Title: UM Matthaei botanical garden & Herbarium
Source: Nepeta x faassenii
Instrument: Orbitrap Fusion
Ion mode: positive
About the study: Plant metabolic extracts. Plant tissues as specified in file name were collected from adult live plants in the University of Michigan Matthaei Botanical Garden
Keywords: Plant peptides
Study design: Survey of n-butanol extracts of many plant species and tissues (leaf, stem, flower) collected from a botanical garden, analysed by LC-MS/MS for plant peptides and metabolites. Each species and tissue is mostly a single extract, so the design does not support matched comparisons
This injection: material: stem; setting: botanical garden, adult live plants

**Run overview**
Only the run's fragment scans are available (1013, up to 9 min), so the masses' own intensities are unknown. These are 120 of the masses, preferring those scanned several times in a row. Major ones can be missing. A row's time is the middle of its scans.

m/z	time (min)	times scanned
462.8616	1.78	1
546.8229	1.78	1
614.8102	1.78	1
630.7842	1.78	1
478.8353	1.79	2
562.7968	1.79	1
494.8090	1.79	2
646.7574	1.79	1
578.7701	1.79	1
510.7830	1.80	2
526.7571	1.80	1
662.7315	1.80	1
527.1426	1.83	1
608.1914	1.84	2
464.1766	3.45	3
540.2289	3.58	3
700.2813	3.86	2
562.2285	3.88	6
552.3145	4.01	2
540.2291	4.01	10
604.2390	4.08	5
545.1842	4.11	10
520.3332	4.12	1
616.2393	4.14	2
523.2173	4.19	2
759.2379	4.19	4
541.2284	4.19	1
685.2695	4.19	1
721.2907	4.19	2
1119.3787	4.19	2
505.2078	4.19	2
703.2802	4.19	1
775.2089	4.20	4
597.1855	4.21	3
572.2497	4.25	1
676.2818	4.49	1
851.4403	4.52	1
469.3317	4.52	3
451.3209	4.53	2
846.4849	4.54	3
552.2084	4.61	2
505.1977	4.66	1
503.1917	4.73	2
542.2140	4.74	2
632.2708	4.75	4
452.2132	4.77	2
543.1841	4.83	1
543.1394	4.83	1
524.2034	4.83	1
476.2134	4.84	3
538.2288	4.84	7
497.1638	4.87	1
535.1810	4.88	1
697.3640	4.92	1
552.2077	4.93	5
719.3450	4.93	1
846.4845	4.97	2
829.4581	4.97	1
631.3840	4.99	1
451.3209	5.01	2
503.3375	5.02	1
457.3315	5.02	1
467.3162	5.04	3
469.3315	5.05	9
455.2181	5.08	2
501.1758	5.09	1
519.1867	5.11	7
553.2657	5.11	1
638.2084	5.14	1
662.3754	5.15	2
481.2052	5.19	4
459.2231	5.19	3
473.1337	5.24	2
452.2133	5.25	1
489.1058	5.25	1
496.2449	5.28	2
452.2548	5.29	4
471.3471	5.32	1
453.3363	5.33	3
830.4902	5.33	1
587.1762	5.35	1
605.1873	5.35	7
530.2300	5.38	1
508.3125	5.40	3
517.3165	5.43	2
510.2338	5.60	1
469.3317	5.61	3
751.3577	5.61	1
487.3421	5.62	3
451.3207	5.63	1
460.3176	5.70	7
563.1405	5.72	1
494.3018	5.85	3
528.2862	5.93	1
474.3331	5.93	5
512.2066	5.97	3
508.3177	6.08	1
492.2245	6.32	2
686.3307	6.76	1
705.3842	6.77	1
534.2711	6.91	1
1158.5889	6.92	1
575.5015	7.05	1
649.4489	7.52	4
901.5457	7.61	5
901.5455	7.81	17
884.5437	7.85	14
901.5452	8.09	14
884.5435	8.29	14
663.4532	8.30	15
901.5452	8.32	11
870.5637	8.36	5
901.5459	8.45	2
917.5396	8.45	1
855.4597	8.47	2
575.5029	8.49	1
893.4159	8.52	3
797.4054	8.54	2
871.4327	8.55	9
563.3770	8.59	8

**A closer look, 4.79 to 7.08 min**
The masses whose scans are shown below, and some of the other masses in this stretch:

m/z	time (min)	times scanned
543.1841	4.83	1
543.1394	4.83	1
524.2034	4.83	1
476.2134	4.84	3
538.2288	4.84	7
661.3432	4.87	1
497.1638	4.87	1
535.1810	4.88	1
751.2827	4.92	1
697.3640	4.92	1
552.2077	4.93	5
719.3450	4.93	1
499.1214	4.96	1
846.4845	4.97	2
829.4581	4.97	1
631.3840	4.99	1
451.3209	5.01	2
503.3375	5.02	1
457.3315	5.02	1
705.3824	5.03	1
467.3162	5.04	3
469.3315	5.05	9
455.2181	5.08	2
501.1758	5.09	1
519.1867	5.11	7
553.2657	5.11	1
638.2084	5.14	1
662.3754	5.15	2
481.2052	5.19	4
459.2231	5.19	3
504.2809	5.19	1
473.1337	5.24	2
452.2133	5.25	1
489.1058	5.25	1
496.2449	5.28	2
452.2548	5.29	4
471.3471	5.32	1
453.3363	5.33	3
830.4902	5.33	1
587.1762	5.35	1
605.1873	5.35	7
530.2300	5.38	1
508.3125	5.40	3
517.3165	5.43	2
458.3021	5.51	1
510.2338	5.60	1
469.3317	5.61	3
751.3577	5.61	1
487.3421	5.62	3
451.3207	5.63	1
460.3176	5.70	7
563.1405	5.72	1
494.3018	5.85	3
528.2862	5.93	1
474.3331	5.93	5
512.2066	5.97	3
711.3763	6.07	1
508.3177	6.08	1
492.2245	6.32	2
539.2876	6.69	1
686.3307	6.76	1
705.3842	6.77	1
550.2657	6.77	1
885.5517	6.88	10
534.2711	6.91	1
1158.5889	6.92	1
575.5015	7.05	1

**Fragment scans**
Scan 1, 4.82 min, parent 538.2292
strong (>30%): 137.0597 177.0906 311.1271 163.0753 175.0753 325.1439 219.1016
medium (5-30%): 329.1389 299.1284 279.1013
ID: Ion C26H36NO11+, likely [M+NH4]+ of C26H32O11; structure open. Confidence 0.99. Class: 2-arylbenzofuran flavonoids.
Chance of each structure for C26H32O11 [M+NH4]+:
  Dehydrodiconiferyl alcohol 4-O-beta-D-glucopyranoside, COc1cc(C2Oc3c(OC)cc(C=CCO)cc3C2CO)ccc1OC1OC(CO)C(O)C(O)C1O 0.19
  other 0.81
Peak assignments:
  329.1389 = C19H21O5+
  325.1439 = C20H21O4+
  311.1271 = C19H19O4+
  299.1284 = C18H19O4+
  279.1013 = C18H15O3+
  219.1016 = C13H15O3+
  177.0906 = C11H13O2+
  175.0753 = C11H11O2+
  163.0753 = C10H11O2+
  137.0597 = C8H9O2+

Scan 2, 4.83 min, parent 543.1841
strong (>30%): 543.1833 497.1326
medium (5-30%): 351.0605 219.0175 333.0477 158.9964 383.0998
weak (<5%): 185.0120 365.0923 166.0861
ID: Elutes with scan 1, and the two masses fit one molecule, C26H32O11, as [M+NH4]+ there and [M+Na]+ here. That would make the ion C26H32NaO11+.

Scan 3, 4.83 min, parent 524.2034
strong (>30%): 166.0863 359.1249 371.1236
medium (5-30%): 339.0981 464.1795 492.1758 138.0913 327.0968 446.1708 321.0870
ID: Ion C27H30N3O8+, likely [M+H]+ of C27H29N3O8; structure open. Confidence 0.80.
Peak assignments:
  492.1758 = C26H26N3O7+ (CH4O lost)
  446.1708 = C25H24N3O5+ (C2H6O3 lost)
  371.1236 = C19H19N2O6+
  359.1249 = C18H19N2O6+
  339.0981 = C18H15N2O5+
  327.0968 = C17H15N2O5+
  321.0870 = C18H13N2O4+
  166.0863 = C9H12NO2+
  138.0913 = C8H12NO+

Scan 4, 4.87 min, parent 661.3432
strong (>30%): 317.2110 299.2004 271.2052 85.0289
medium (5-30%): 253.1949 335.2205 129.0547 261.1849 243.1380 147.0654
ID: Ion formula C32H53O14+; adduct and structure open. Confidence 0.99.
Peak assignments:
  335.2205 = C20H31O4+
  317.2110 = C20H29O3+
  299.2004 = C20H27O2+
  271.2052 = C19H27O+
  261.1849 = C17H25O2+
  253.1949 = C19H25+
  243.1380 = C16H19O2+
  147.0654 = C6H11O4+
  129.0547 = C6H9O3+
  85.0289 = C4H5O2+

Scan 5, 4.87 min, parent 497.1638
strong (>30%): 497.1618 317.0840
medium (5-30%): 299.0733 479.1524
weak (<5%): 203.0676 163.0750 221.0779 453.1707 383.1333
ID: Ion C21H30NaO12+, likely [M+Na]+ of C21H30O12; structure open. Confidence 0.98.
Peak assignments:
  497.1618 = C21H30NaO12+ (precursor)
  479.1524 = C21H28NaO11+ (H2O lost)
  317.0840 = C11H18NaO9+
  299.0733 = C11H16NaO8+
  221.0779 = C10H14NaO4+
  203.0676 = C10H12NaO3+
  163.0750 = C10H11O2+

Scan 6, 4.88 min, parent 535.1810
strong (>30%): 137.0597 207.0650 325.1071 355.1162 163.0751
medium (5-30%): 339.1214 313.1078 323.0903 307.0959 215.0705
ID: Ion formula C26H31O12+; adduct and structure open. Confidence 0.98.
Peak assignments:
  355.1162 = C20H19O6+
  339.1214 = C20H19O5+
  325.1071 = C19H17O5+
  323.0903 = C19H15O5+
  313.1078 = C18H17O5+
  307.0959 = C19H15O4+
  215.0705 = C13H11O3+
  207.0650 = C11H11O4+
  163.0751 = C10H11O2+
  137.0597 = C8H9O2+

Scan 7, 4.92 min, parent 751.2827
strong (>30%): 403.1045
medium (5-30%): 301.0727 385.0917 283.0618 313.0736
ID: Ion formula probably C37H43N4O13+. Confidence 0.79.
Peak assignments:
  301.0727 = C17H9N4O2+

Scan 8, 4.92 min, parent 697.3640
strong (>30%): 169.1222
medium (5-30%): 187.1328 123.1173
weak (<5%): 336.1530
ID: Ion formula C32H57O16+; adduct and structure open. Confidence 0.95.
Peak assignments:
  187.1328 = C10H19O3+
  169.1222 = C10H17O2+
  123.1173 = C9H15+

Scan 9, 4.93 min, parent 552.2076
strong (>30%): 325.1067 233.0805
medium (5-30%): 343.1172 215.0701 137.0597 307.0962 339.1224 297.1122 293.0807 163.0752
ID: Ion C26H34NO12+, likely [M+NH4]+ of C26H30O12; structure open. Confidence 0.99.
Peak assignments:
  343.1172 = C19H19O6+
  339.1224 = C20H19O5+
  325.1067 = C19H17O5+
  297.1122 = C18H17O4+
  293.0807 = C18H13O4+
  233.0805 = C13H13O4+
  215.0701 = C13H11O3+
  163.0752 = C10H11O2+
  137.0597 = C8H9O2+

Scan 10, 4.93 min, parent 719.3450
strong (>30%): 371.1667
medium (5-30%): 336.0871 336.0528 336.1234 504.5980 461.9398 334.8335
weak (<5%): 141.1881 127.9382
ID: Ion formula probably C32H56NaO16+. Confidence 0.52.
Peak assignments:
  371.1667 = C16H28NaO8+

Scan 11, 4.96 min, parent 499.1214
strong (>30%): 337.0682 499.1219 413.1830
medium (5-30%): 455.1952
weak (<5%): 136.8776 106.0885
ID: Ion C23H24NaO11+, likely [M+Na]+ of C23H24O11; structure open. Confidence 0.73.
Chance of each structure for C23H24O11 [M+Na]+:
  linaroside, COc1ccc(-c2cc(=O)c3c(O)c(OC)c(OC4OC(CO)C(O)C(O)C4O)cc3o2)cc1 0.15
  7,4'-dimethoxy-6-hydroxyl-auraone-4-O-beta-glucopyranoside, COc1ccc(C=C2Oc3c(OC)c(O)cc(OC4OC(CO)C(O)C(O)C4O)c3C2=O)cc1 0.04
  COc1cc(-c2coc3cc(OC4OC(CO)C(O)C(O)C4O)ccc3c2=O)cc(O)c1OC 0.04
  other 0.77
Peak assignments:
  499.1219 = C23H24NaO11+ (precursor)
  337.0682 = C17H14NaO6+

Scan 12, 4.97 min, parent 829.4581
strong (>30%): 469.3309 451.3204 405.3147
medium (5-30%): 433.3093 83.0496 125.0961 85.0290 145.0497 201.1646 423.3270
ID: [M+H]+ of C42H68O16; a weak lead is CC1(C)CCC2(C(=O)OC3OC(CO)C(O)C(O)C3O)CCC3(C)C(=CCC4C5(C)CC(O)C(OC6OC(CO)C(O)C(O)C6O)C(C)(CO)C5CCC43C)C2C1O or something close to it. Confidence 0.52.
Peak assignments:
  469.3309 = C30H45O4+
  451.3204 = C30H43O3+
  433.3093 = C30H41O2+
  423.3270 = C29H43O2+
  405.3147 = C29H41O+
  201.1646 = C15H21+
  145.0497 = C6H9O4+
  125.0961 = C8H13O+
  85.0290 = C4H5O2+
  83.0496 = C5H7O+

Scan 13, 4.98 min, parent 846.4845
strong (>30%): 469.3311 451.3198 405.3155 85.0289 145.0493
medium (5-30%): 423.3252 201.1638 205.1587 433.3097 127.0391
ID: Elutes with scan 12, and together they fit one molecule, C42H68O16, as [M+H]+ there and [M+NH4]+ here. That would make the ion C42H72NO16+.
Peak assignments:
  469.3311 = C30H45O4+
  451.3198 = C30H43O3+
  433.3097 = C30H41O2+
  423.3252 = C29H43O2+
  405.3155 = C29H41O+
  205.1587 = C14H21O+
  201.1638 = C15H21+
  145.0493 = C6H9O4+
  127.0391 = C6H7O3+
  85.0289 = C4H5O2+

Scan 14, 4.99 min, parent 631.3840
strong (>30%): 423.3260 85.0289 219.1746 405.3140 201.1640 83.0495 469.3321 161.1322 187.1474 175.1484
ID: Ion C36H55O9+, likely [M+H]+ of C36H54O9; structure open. Confidence 0.75. Class: Prenol lipids.
Peak assignments:
  469.3321 = C30H45O4+
  423.3260 = C29H43O2+
  405.3140 = C29H41O+
  219.1746 = C15H23O+
  201.1640 = C15H21+
  187.1474 = C14H19+
  175.1484 = C13H19+
  161.1322 = C12H17+
  85.0289 = C4H5O2+
  83.0495 = C5H7O+

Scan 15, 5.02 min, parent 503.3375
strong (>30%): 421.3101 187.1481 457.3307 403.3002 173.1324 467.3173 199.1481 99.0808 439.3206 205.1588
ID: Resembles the [M+H]+ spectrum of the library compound (CC1CCC2(C(=O)O)CCC3(C)C(=CCC4C5(C)C(O)C(O)C(O)C(C)(C)C5CCC43C)C2C1(C)O, m/z 505.3524); the precursor differs by -H2. (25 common, 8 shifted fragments) Likely C30H46O6, observed as [M+H]+. The link is tentative.
Peak assignments:
  467.3173 = C30H43O4+ (2 H2O lost)
  439.3206 = C29H43O3+ (CH2O2 + H2O lost)
  421.3101 = C29H41O2+
  403.3002 = C29H39O+
  205.1588 = C14H21O+
  199.1481 = C15H19+
  187.1481 = C14H19+
  173.1324 = C13H17+
  99.0808 = C6H11O+

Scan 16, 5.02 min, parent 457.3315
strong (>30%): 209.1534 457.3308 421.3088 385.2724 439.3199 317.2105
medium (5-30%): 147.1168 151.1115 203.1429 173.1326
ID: Ion formula C29H45O4+; adduct and structure open. Confidence 1.00.
Peak assignments:
  457.3308 = C29H45O4+ (precursor)
  439.3199 = C29H43O3+ (H2O lost)
  421.3088 = C29H41O2+ (2 H2O lost)
  385.2724 = C25H37O3+ (C4H8O lost)
  317.2105 = C20H29O3+
  209.1534 = C13H21O2+
  203.1429 = C14H19O+
  173.1326 = C13H17+
  151.1115 = C10H15O+
  147.1168 = C11H15+

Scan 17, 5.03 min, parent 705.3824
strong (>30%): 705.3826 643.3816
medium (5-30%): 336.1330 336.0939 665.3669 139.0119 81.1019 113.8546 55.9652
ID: [M+Na]+ of C36H58O12; a weak lead is 3-O-beta-D-Glucopyranosylplatycodigenin, CC1(C)CCC2(C(=O)O)C(O)CC3(C)C(=CCC4C5(C)CC(O)C(OC6OC(CO)C(O)C(O)C6O)C(CO)(CO)C5CCC43C)C2C1 or something close to it. Confidence 0.57.
Chance of each structure for C36H58O12 [M+Na]+:
  3-O-beta-D-Glucopyranosylplatycodigenin, CC1(C)CCC2(C(=O)O)C(O)CC3(C)C(=CCC4C5(C)CC(O)C(OC6OC(CO)C(O)C(O)C6O)C(CO)(CO)C5CCC43C)C2C1 0.27
  other 0.73
Peak assignments:
  705.3826 = C36H58NaO12+ (precursor)
  643.3816 = C35H56NaO9+ (CH2O3 lost)

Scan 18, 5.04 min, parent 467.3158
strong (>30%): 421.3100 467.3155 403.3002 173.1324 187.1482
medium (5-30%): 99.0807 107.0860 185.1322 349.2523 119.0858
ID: Elutes with scan 15, and the two masses fit one molecule, C30H46O6, as [M+H]+ there and [M+H-2H2O]+ here. The ion is then C30H43O4+.
Peak assignments:
  467.3155 = C30H43O4+ (precursor)
  421.3100 = C29H41O2+ (CH2O2 lost)
  403.3002 = C29H39O+ (CH2O2 + H2O lost)
  349.2523 = C25H33O+
  187.1482 = C14H19+
  185.1322 = C14H17+
  173.1324 = C13H17+
  119.0858 = C9H11+
  107.0860 = C8H11+
  99.0807 = C6H11O+

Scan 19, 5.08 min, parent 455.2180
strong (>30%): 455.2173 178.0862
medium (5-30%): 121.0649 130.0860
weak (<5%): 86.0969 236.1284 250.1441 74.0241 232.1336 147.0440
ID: Ion formula probably C25H31N2O6+. Confidence 0.80.
Peak assignments:
  455.2173 = C25H31N2O6+ (precursor)
  250.1441 = C14H20NO3+
  236.1284 = C13H18NO3+
  232.1336 = C14H18NO2+
  178.0862 = C10H12NO2+
  147.0440 = C9H7O2+
  130.0860 = C6H12NO2+
  121.0649 = C8H9O+
  86.0969 = C5H12N+
  74.0241 = C2H4NO2+

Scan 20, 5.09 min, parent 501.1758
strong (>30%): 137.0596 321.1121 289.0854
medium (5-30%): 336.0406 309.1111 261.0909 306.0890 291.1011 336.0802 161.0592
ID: Ion formula C26H29O10+; adduct and structure open. A better scan would help confirm this. Confidence 0.96.
Peak assignments:
  321.1121 = C20H17O4+
  309.1111 = C19H17O4+
  291.1011 = C19H15O3+
  289.0854 = C19H13O3+
  261.0909 = C18H13O2+
  161.0592 = C10H9O2+
  137.0596 = C8H9O2+

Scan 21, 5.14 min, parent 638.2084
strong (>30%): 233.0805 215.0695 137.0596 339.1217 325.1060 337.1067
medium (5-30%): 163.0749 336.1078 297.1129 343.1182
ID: Ion formula C29H36NO15+; adduct and structure open. Confidence 0.97.
Peak assignments:
  343.1182 = C19H19O6+
  339.1217 = C20H19O5+
  337.1067 = C20H17O5+
  336.1078 = C16H18NO7+
  325.1060 = C19H17O5+
  297.1129 = C18H17O4+
  233.0805 = C13H13O4+
  215.0695 = C13H11O3+
  163.0749 = C10H11O2+
  137.0596 = C8H9O2+

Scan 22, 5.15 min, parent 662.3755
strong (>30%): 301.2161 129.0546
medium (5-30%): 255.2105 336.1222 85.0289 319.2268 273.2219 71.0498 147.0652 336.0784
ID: Ion C32H56NO13+, likely [M+NH4]+ of C32H52O13; structure open. Confidence 0.96.
Peak assignments:
  336.1222 = C20H18NO4+
  336.0784 = C8H18NO13+
  319.2268 = C20H31O3+
  301.2161 = C20H29O2+
  273.2219 = C19H29O+
  255.2105 = C19H27+
  147.0652 = C6H11O4+
  129.0546 = C6H9O3+
  85.0289 = C4H5O2+
  71.0498 = C4H7O+

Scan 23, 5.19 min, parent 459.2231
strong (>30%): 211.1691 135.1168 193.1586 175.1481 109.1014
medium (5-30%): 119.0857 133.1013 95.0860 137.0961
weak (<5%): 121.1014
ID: [M+H]+ of C22H34O10; a weak lead is CC1=CC(=O)CC(C)(C)C1CCC(C)OC1OC(COC(=O)CC(=O)O)C(O)C(O)C1O or something close to it. Confidence 0.70.
Peak assignments:
  211.1691 = C13H23O2+
  193.1586 = C13H21O+
  175.1481 = C13H19+
  137.0961 = C9H13O+
  135.1168 = C10H15+
  133.1013 = C10H13+
  121.1014 = C9H13+
  119.0857 = C9H11+
  109.1014 = C8H13+
  95.0860 = C7H11+

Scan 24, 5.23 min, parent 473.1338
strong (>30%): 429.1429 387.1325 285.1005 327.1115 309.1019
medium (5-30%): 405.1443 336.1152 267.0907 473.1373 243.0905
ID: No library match. No confident formula. Losses from the precursor: CO2 to 429.1429, C3H2O3 to 387.1325.

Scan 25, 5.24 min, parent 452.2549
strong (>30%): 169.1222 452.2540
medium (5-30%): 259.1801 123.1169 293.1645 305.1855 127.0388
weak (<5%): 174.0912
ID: Ion formula C26H34N3O4+; adduct and structure open. A better scan would help confirm this. Confidence 0.91.
Peak assignments:
  452.2540 = C26H34N3O4+ (precursor)
  305.1855 = C17H25N2O3+
  293.1645 = C19H21N2O+
  259.1801 = C16H23N2O+
  174.0912 = C11H12NO+
  169.1222 = C10H17O2+
  127.0388 = C6H7O3+
  123.1169 = C9H15+

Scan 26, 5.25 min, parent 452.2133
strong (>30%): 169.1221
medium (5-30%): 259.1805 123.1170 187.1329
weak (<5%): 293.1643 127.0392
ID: Ion C19H34NO11+, likely [M+NH4]+ of C19H30O11; structure open. Confidence 0.90.
Peak assignments:
  187.1329 = C10H19O3+
  169.1221 = C10H17O2+
  127.0392 = C6H7O3+
  123.1170 = C9H15+

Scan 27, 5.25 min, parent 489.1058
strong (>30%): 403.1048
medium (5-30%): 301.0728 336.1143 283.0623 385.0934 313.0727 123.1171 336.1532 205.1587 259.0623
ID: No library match. No confident formula. Losses from the precursor: C3H2O3 to 403.1048, C6H8O6 to 313.0727. By mass alone: 123.1171 C9H15+.

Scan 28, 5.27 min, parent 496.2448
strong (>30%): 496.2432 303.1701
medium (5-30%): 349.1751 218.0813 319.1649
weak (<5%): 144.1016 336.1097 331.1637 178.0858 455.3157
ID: Ion formula probably C27H34N3O6+. Confidence 0.76.
Peak assignments:
  496.2432 = C27H34N3O6+ (precursor)
  349.1751 = C18H25N2O5+
  319.1649 = C17H23N2O4+
  303.1701 = C17H23N2O3+
  218.0813 = C12H12NO3+
  178.0858 = C10H12NO2+
  144.1016 = C7H14NO2+

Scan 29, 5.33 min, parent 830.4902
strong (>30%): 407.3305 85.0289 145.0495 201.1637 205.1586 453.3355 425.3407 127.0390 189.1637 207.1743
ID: [M+NH4]+ of C42H68O15; a weak lead is CC1(C)CCC2(C(=O)OC3OC(CO)C(O)C(O)C3OC3OC(CO)C(O)C(O)C3O)CCC3(C)C(=CCC4C5(C)CC(O)C(O)C(C)(C)C5CCC43C)C2C1O or something close to it. Confidence 0.52. Class: Prenol lipids.
Chance of each structure for C42H68O15 [M+NH4]+:
  CC1(C)CCC2(C(=O)OC3OC(CO)C(O)C(O)C3OC3OC(CO)C(O)C(O)C3O)CCC3(C)C(=CCC4C5(C)CC(O)C(O)C(C)(C)C5CCC43C)C2C1O 0.33
  CC1(C)CCC2(C(=O)OC3OC(COC4OC(CO)C(O)C(O)C4O)C(O)C(O)C3O)CCC3(C)C(=CCC4C5(C)CC(O)C(O)C(C)(C)C5CCC43C)C2C1O 0.03
  other 0.64
Peak assignments:
  453.3355 = C30H45O3+
  425.3407 = C29H45O2+
  407.3305 = C29H43O+
  207.1743 = C14H23O+
  205.1586 = C14H21O+
  201.1637 = C15H21+
  189.1637 = C14H21+
  145.0495 = C6H9O4+
  127.0390 = C6H7O3+
  85.0289 = C4H5O2+

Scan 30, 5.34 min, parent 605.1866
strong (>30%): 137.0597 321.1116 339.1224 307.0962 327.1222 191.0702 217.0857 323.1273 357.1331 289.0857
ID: Ion C29H33O14+, likely [M+H]+ of C29H32O14; structure open. Confidence 0.83.
Peak assignments:
  357.1331 = C20H21O6+
  339.1224 = C20H19O5+
  327.1222 = C19H19O5+
  323.1273 = C20H19O4+
  321.1116 = C20H17O4+
  307.0962 = C19H15O4+
  289.0857 = C19H13O3+
  217.0857 = C13H13O3+
  191.0702 = C11H11O3+
  137.0597 = C8H9O2+

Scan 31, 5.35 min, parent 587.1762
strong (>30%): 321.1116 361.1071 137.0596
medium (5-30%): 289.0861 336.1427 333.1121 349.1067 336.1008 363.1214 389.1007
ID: Ion formula C29H31O13+; adduct and structure open. Another ion of the same compound would help confirm this. Confidence 0.91.
Peak assignments:
  389.1007 = C23H17O6+
  363.1214 = C22H19O5+
  361.1071 = C22H17O5+
  349.1067 = C21H17O5+
  336.1008 = C20H16O5+•
  333.1121 = C21H17O4+
  321.1116 = C20H17O4+
  289.0861 = C19H13O3+
  137.0596 = C8H9O2+

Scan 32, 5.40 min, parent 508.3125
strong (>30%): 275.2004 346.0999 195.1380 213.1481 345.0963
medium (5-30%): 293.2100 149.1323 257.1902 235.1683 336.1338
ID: Ion C24H46NO10+, likely [M+NH4]+ of C24H42O10; structure open. Confidence 0.93.
Peak assignments:
  275.2004 = C18H27O2+
  257.1902 = C18H25O+
  235.1683 = C15H23O2+
  213.1481 = C12H21O3+
  195.1380 = C12H19O2+
  149.1323 = C11H17+

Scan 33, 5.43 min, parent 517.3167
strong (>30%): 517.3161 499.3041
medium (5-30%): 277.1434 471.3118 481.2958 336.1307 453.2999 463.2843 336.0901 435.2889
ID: Ion formula C30H45O7+; adduct and structure open. Confidence 1.00.
Peak assignments:
  517.3161 = C30H45O7+ (precursor)
  499.3041 = C30H43O6+ (H2O lost)
  481.2958 = C30H41O5+ (2 H2O lost)
  471.3118 = C29H43O5+ (CH2O2 lost)
  463.2843 = C30H39O4+ (3 H2O lost)
  453.2999 = C29H41O4+ (CH2O2 + H2O lost)
  435.2889 = C29H39O3+
  277.1434 = C16H21O4+

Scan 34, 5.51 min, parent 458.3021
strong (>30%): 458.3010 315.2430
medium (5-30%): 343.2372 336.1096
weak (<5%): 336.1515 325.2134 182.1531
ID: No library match. Ranked ion formulas (unconfirmed): C26H40N3O4+ 0.17.

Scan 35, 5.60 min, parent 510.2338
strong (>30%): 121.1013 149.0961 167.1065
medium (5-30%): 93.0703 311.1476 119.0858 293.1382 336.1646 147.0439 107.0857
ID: Ion C25H36NO10+, likely [M+NH4]+ of C25H32O10; structure open. Confidence 0.96.
Peak assignments:
  336.1646 = C14H26NO8+
  293.1382 = C16H21O5+
  167.1065 = C10H15O2+
  149.0961 = C10H13O+
  147.0439 = C9H7O2+
  121.1013 = C9H13+
  119.0858 = C9H11+
  107.0857 = C8H11+
  93.0703 = C7H9+

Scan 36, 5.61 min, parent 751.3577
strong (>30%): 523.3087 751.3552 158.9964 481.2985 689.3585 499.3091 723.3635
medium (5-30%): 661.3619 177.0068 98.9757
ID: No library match. Ranked ion formulas (unconfirmed): C37H56N2O12P+ 0.08. Losses from the precursor: CO to 723.3635.

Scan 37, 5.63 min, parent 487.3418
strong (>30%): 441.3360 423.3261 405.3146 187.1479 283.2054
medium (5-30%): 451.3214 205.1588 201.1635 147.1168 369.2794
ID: Ion formula C30H47O5+; adduct and structure open. Confidence 1.00.
Peak assignments:
  451.3214 = C30H43O3+ (2 H2O lost)
  441.3360 = C29H45O3+ (CH2O2 lost)
  423.3261 = C29H43O2+ (CH2O2 + H2O lost)
  405.3146 = C29H41O+
  369.2794 = C25H37O2+
  283.2054 = C20H27O+
  205.1588 = C14H21O+
  201.1635 = C15H21+
  187.1479 = C14H19+
  147.1168 = C11H15+

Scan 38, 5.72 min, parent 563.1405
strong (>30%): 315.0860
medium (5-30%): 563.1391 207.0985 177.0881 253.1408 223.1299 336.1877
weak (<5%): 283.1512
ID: Ion C26H27O14+, likely [M+H]+ of C26H26O14; structure open. Confidence 0.78.
Peak assignments:
  563.1391 = C26H27O14+ (precursor)
  315.0860 = C17H15O6+

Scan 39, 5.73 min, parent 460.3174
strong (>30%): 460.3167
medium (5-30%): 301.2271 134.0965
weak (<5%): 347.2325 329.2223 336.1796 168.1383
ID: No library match. Ranked ion formulas (unconfirmed): C26H42N3O4+ 0.65. If right, neutral C26H41N3O4, [M+H]+. Under C26H42N3O4+: fragment formulas: 347.2325 C20H31N2O3+, 329.2223 C20H29N2O2+, 301.2271 C19H29N2O+, 168.1383 C10H18NO+, 134.0965 C9H12N+.

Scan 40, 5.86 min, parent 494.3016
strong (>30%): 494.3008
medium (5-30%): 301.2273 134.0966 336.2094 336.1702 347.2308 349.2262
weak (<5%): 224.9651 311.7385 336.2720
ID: Ion formula probably C29H40N3O4+. Confidence 0.51.
Peak assignments:
  494.3008 = C29H40N3O4+ (precursor)
  349.2262 = C23H29N2O+
  336.2094 = C23H28O2+•
  336.1702 = C20H22N3O2+
  301.2273 = C19H29N2O+
  134.0966 = C9H12N+

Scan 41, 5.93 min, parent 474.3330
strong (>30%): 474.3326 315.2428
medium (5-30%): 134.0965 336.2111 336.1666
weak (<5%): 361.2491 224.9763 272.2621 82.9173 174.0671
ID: Ion formula probably C27H44N3O4+. Confidence 0.59.
Peak assignments:
  474.3326 = C27H44N3O4+ (precursor)
  361.2491 = C21H33N2O3+
  315.2428 = C20H31N2O+
  174.0671 = C9H8N3O+
  134.0965 = C9H12N+

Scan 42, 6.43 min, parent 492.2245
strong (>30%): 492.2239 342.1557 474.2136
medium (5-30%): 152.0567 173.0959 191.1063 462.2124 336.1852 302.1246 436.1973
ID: Ion formula probably C26H30N5O5+. A better scan would help confirm this. Confidence 0.63.
Peak assignments:
  492.2239 = C26H30N5O5+ (precursor)
  474.2136 = C26H28N5O4+ (H2O lost)
  462.2124 = C25H28N5O4+ (CH2O lost)
  436.1973 = C23H26N5O4+ (C3H4O lost)
  342.1557 = C17H20N5O3+
  302.1246 = C14H16N5O3+
  191.1063 = C12H15O2+
  173.0959 = C12H13O+
  152.0567 = C5H6N5O+

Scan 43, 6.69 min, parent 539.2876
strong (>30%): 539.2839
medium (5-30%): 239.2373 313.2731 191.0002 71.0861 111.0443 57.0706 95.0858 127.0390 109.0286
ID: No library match. No confident formula. By mass alone: 111.0443 C6H7O2+, 109.0286 C6H5O2+, 95.0858 C7H11+, 71.0861 C5H11+, 57.0706 C4H9+.

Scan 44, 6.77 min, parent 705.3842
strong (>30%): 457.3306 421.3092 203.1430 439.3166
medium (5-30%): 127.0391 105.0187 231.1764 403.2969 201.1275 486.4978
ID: Ion C38H57O12+, likely [M+H]+ of C38H56O12; structure open. Confidence 0.95.
Peak assignments:
  457.3306 = C29H45O4+
  421.3092 = C29H41O2+
  203.1430 = C14H19O+
  201.1275 = C14H17O+
  127.0391 = C6H7O3+
  105.0187 = C3H5O4+

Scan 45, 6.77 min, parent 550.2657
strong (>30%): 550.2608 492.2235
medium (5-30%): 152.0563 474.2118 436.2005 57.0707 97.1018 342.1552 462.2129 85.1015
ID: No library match. Ranked ion formulas (unconfirmed): C28H40NO10+ 0.54. Under C28H40NO10+: fragment formulas: 492.2235 C25H34NO9+, 474.2118 C25H32NO8+, 462.2129 C24H32NO8+, 342.1552 C16H24NO7+, 152.0563 C4H10NO5+, 97.1018 C7H13+, 85.1015 C6H13+, 57.0707 C4H9+.

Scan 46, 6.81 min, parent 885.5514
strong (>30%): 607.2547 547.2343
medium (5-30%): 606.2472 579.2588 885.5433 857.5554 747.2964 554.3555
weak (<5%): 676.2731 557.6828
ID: [M+H]+ of C55H72N4O6; a weak lead is Pheophytin-b, C=Cc1c(C)c2cc3nc(c4c5[nH]c(cc6nc(cc1[nH]2)C(C=O)=C6CC)c(C)c5C(=O)C4C(=O)OC)C(CCC(=O)OCC=C(C)CCCC(C)CCCC(C)CCCC(C)C)C3C or something close to it. Confidence 0.65.
Peak assignments:
  885.5433 = C55H73N4O6+ (precursor)
  857.5554 = C54H73N4O5+ (CO lost)
  607.2547 = C35H35N4O6+
  606.2472 = C35H34N4O6+•
  579.2588 = C34H35N4O5+
  554.3555 = C39H44N3+
  547.2343 = C33H31N4O4+

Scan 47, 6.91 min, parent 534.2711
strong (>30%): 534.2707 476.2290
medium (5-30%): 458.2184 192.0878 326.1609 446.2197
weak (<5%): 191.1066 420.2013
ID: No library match. Ranked ion formulas (unconfirmed): C28H40NO9+ 0.61. Under C28H40NO9+: assigned product ions: 476.2290 C25H34NO8+, 458.2184 C25H32NO7+, 446.2197 C24H32NO7+, 420.2013 C22H30NO7+, 326.1609 C16H24NO6+, 192.0878 C7H14NO5+, 191.1066 C12H15O2+.

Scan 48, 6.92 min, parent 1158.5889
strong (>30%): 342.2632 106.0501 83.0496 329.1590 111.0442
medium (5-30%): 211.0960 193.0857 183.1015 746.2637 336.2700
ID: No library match. No confident formula. By mass alone: 111.0442 C6H7O2+, 106.0501 C3H8NO3+, 83.0496 C5H7O+.

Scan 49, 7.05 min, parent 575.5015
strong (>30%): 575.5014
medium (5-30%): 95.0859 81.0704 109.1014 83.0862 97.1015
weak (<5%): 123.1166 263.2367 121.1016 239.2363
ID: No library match. Ranked ion formulas (unconfirmed): C37H67O4+ 0.65. Under C37H67O4+: assigned product ions: 263.2367 C18H31O+, 239.2363 C16H31O+, 123.1166 C9H15+, 121.1016 C9H13+, 109.1014 C8H13+, 97.1015 C7H13+, 95.0859 C7H11+, 83.0862 C6H11+, 81.0704 C6H9+.

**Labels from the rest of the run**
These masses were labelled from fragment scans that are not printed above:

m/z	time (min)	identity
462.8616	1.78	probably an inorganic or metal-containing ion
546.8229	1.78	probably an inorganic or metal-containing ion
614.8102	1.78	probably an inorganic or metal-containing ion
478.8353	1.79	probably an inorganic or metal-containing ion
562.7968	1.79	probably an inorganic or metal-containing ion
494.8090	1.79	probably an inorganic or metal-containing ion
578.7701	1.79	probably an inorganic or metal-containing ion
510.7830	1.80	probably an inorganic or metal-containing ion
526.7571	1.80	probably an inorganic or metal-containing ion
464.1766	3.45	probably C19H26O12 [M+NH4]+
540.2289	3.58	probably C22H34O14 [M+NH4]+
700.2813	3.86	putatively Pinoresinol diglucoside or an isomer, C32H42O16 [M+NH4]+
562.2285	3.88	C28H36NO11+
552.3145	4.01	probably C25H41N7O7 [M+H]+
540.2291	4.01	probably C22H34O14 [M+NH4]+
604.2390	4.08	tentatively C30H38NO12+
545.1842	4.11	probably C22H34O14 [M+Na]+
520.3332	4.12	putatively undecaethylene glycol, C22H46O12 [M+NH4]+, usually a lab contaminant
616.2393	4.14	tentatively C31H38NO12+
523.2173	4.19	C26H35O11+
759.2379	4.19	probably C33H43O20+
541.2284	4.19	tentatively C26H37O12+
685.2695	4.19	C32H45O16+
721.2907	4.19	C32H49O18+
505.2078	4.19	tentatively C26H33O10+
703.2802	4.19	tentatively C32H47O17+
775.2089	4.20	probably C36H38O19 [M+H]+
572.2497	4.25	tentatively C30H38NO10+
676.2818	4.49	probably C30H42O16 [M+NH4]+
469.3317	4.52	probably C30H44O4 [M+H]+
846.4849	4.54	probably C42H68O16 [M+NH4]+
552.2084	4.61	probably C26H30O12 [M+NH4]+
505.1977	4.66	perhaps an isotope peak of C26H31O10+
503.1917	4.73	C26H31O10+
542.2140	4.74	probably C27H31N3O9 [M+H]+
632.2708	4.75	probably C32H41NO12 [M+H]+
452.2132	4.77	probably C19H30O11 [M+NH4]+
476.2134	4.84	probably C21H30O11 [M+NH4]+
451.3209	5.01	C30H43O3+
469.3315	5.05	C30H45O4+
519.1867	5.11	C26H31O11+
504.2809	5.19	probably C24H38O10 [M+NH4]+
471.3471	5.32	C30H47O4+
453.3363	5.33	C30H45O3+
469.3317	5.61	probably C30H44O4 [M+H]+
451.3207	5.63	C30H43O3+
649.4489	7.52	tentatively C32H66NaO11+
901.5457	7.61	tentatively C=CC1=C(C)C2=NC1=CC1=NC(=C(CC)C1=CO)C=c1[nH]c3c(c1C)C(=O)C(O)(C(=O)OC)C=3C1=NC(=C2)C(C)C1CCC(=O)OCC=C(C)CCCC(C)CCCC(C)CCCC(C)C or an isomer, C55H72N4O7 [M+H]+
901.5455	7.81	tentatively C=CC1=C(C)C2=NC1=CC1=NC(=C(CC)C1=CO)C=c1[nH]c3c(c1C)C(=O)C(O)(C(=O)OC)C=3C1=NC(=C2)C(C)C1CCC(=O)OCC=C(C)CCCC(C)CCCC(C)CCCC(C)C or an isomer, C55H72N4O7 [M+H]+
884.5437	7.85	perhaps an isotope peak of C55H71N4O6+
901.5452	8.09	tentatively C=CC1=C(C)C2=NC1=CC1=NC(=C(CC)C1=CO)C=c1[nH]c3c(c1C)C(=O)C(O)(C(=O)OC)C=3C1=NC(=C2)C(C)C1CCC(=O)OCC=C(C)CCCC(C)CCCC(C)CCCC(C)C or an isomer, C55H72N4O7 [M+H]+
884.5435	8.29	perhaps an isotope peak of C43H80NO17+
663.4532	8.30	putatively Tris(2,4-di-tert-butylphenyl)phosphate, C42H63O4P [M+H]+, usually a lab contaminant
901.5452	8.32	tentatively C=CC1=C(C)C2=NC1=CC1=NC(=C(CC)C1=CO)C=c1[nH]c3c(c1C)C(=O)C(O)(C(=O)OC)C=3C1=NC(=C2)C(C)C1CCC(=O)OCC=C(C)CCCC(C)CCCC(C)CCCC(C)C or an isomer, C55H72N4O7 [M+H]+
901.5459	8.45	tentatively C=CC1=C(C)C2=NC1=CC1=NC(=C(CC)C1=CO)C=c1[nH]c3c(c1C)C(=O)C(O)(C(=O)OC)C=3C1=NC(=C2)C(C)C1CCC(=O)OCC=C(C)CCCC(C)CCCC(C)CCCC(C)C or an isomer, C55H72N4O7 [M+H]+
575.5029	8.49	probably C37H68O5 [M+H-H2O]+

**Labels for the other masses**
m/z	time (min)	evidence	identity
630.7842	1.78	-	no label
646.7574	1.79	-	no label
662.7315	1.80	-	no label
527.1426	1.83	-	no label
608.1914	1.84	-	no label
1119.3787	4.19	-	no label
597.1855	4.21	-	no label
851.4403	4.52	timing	probably [M+Na]+ of the molecule that gives 846.4849 (C42H68O16)
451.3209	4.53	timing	probably [M+H-H2O]+ of the molecule that gives 469.3317 (C30H44O4)
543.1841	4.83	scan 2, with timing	probably [M+Na]+ of the molecule that gives 538.2288 (C26H32O11)
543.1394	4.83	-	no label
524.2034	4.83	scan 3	probably C27H29N3O8 [M+H]+
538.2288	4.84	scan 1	probably C26H32O11 [M+NH4]+
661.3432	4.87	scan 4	C32H53O14+
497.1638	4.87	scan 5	probably C21H30O12 [M+Na]+
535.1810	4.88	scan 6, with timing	probably [M+H]+ of the molecule that gives 552.2077 (C26H30O12)
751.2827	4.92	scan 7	tentatively C37H43N4O13+
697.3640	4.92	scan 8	C32H57O16+
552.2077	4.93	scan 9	probably C26H30O12 [M+NH4]+
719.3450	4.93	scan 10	tentatively C32H56NaO16+
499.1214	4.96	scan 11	probably C23H24O11 [M+Na]+
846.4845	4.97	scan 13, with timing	probably [M+NH4]+ of the molecule that gives 829.4581 (C42H68O16)
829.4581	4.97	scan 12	tentatively CC1(C)CCC2(C(=O)OC3OC(CO)C(O)C(O)C3O)CCC3(C)C(=CCC4C5(C)CC(O)C(OC6OC(CO)C(O)C(O)C6O)C(C)(CO)C5CCC43C)C2C1O or an isomer, C42H68O16 [M+H]+
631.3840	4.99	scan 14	probably C36H54O9 [M+H]+
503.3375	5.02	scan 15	probably C30H46O6 [M+H]+
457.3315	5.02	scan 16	C29H45O4+
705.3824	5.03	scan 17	tentatively 3-O-beta-D-Glucopyranosylplatycodigenin or an isomer, C36H58O12 [M+Na]+
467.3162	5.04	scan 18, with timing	probably [M+H-2H2O]+ of the molecule that gives 503.3375 (C30H46O6)
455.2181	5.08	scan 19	tentatively C25H31N2O6+
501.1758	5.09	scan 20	probably C26H29O10+
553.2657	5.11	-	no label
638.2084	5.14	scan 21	C29H36NO15+
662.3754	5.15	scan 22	probably C32H52O13 [M+NH4]+
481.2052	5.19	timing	probably [M+Na]+ of the molecule that gives 459.2231 (C22H34O10)
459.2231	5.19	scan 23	tentatively CC1=CC(=O)CC(C)(C)C1CCC(C)OC1OC(COC(=O)CC(=O)O)C(O)C(O)C1O or an isomer, C22H34O10 [M+H]+
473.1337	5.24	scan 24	no label
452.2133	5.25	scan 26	probably C19H30O11 [M+NH4]+
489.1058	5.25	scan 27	no label
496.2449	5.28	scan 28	tentatively C27H34N3O6+
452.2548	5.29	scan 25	probably C26H34N3O4+
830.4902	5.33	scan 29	tentatively CC1(C)CCC2(C(=O)OC3OC(CO)C(O)C(O)C3OC3OC(CO)C(O)C(O)C3O)CCC3(C)C(=CCC4C5(C)CC(O)C(O)C(C)(C)C5CCC43C)C2C1O or an isomer, C42H68O15 [M+NH4]+
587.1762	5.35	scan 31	probably C29H31O13+
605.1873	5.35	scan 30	probably C29H32O14 [M+H]+
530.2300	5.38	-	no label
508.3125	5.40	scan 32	probably C24H42O10 [M+NH4]+
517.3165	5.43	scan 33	C30H45O7+
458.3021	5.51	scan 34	no label
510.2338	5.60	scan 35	probably C25H32O10 [M+NH4]+
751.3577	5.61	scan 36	no label
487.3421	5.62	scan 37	C30H47O5+
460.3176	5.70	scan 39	no label
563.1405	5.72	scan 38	probably C26H26O14 [M+H]+
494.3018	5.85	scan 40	tentatively C29H40N3O4+
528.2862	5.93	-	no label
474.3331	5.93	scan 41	tentatively C27H44N3O4+
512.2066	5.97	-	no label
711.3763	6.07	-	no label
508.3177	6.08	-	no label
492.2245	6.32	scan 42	tentatively C26H30N5O5+
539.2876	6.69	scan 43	no label
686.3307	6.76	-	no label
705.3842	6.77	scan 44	probably C38H56O12 [M+H]+
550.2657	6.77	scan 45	no label
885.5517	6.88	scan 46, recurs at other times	tentatively Pheophytin-b or an isomer, C55H72N4O6 [M+H]+ (perhaps background, or a peak's tail)
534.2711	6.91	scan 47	no label
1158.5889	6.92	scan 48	no label
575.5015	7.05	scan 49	no label
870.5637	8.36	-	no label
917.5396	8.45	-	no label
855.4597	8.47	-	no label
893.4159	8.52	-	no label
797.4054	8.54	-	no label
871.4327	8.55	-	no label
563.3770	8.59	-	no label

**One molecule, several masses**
- At 4.52 min, 2 masses probably come from one molecule, C30H44O4: 469.3317 [M+H]+ and 451.3209 [M+H-H2O]+.
- At 4.54 min, 2 masses probably come from one molecule, C42H68O16: 846.4849 [M+NH4]+ and 851.4403 [M+Na]+.
- At 4.84 min, 2 masses probably come from one molecule, C26H32O11: 538.2288 [M+NH4]+ and 543.1841 [M+Na]+.
- At 4.93 min, 2 masses probably come from one molecule, C26H30O12: 552.2077 [M+NH4]+ and 535.1810 [M+H]+.
- At 4.97 min, 2 masses probably come from one molecule, tentatively CC1(C)CCC2(C(=O)OC3OC(CO)C(O)C(O)C3O)CCC3(C)C(=CCC4C5(C)CC(O)C(OC6OC(CO)C(O)C(O)C6O)C(C)(CO)C5CCC43C)C2C1O or an isomer (C42H68O16): 829.4581 [M+H]+ and 846.4845 [M+NH4]+.
- At 5.02 min, 2 masses probably come from one molecule, C30H46O6: 503.3375 [M+H]+ and 467.3162 [M+H-2H2O]+.
- At 5.19 min, 2 masses probably come from one molecule, tentatively CC1=CC(=O)CC(C)(C)C1CCC(C)OC1OC(COC(=O)CC(=O)O)C(O)C(O)C1O or an isomer (C22H34O10): 459.2231 [M+H]+ and 481.2052 [M+Na]+.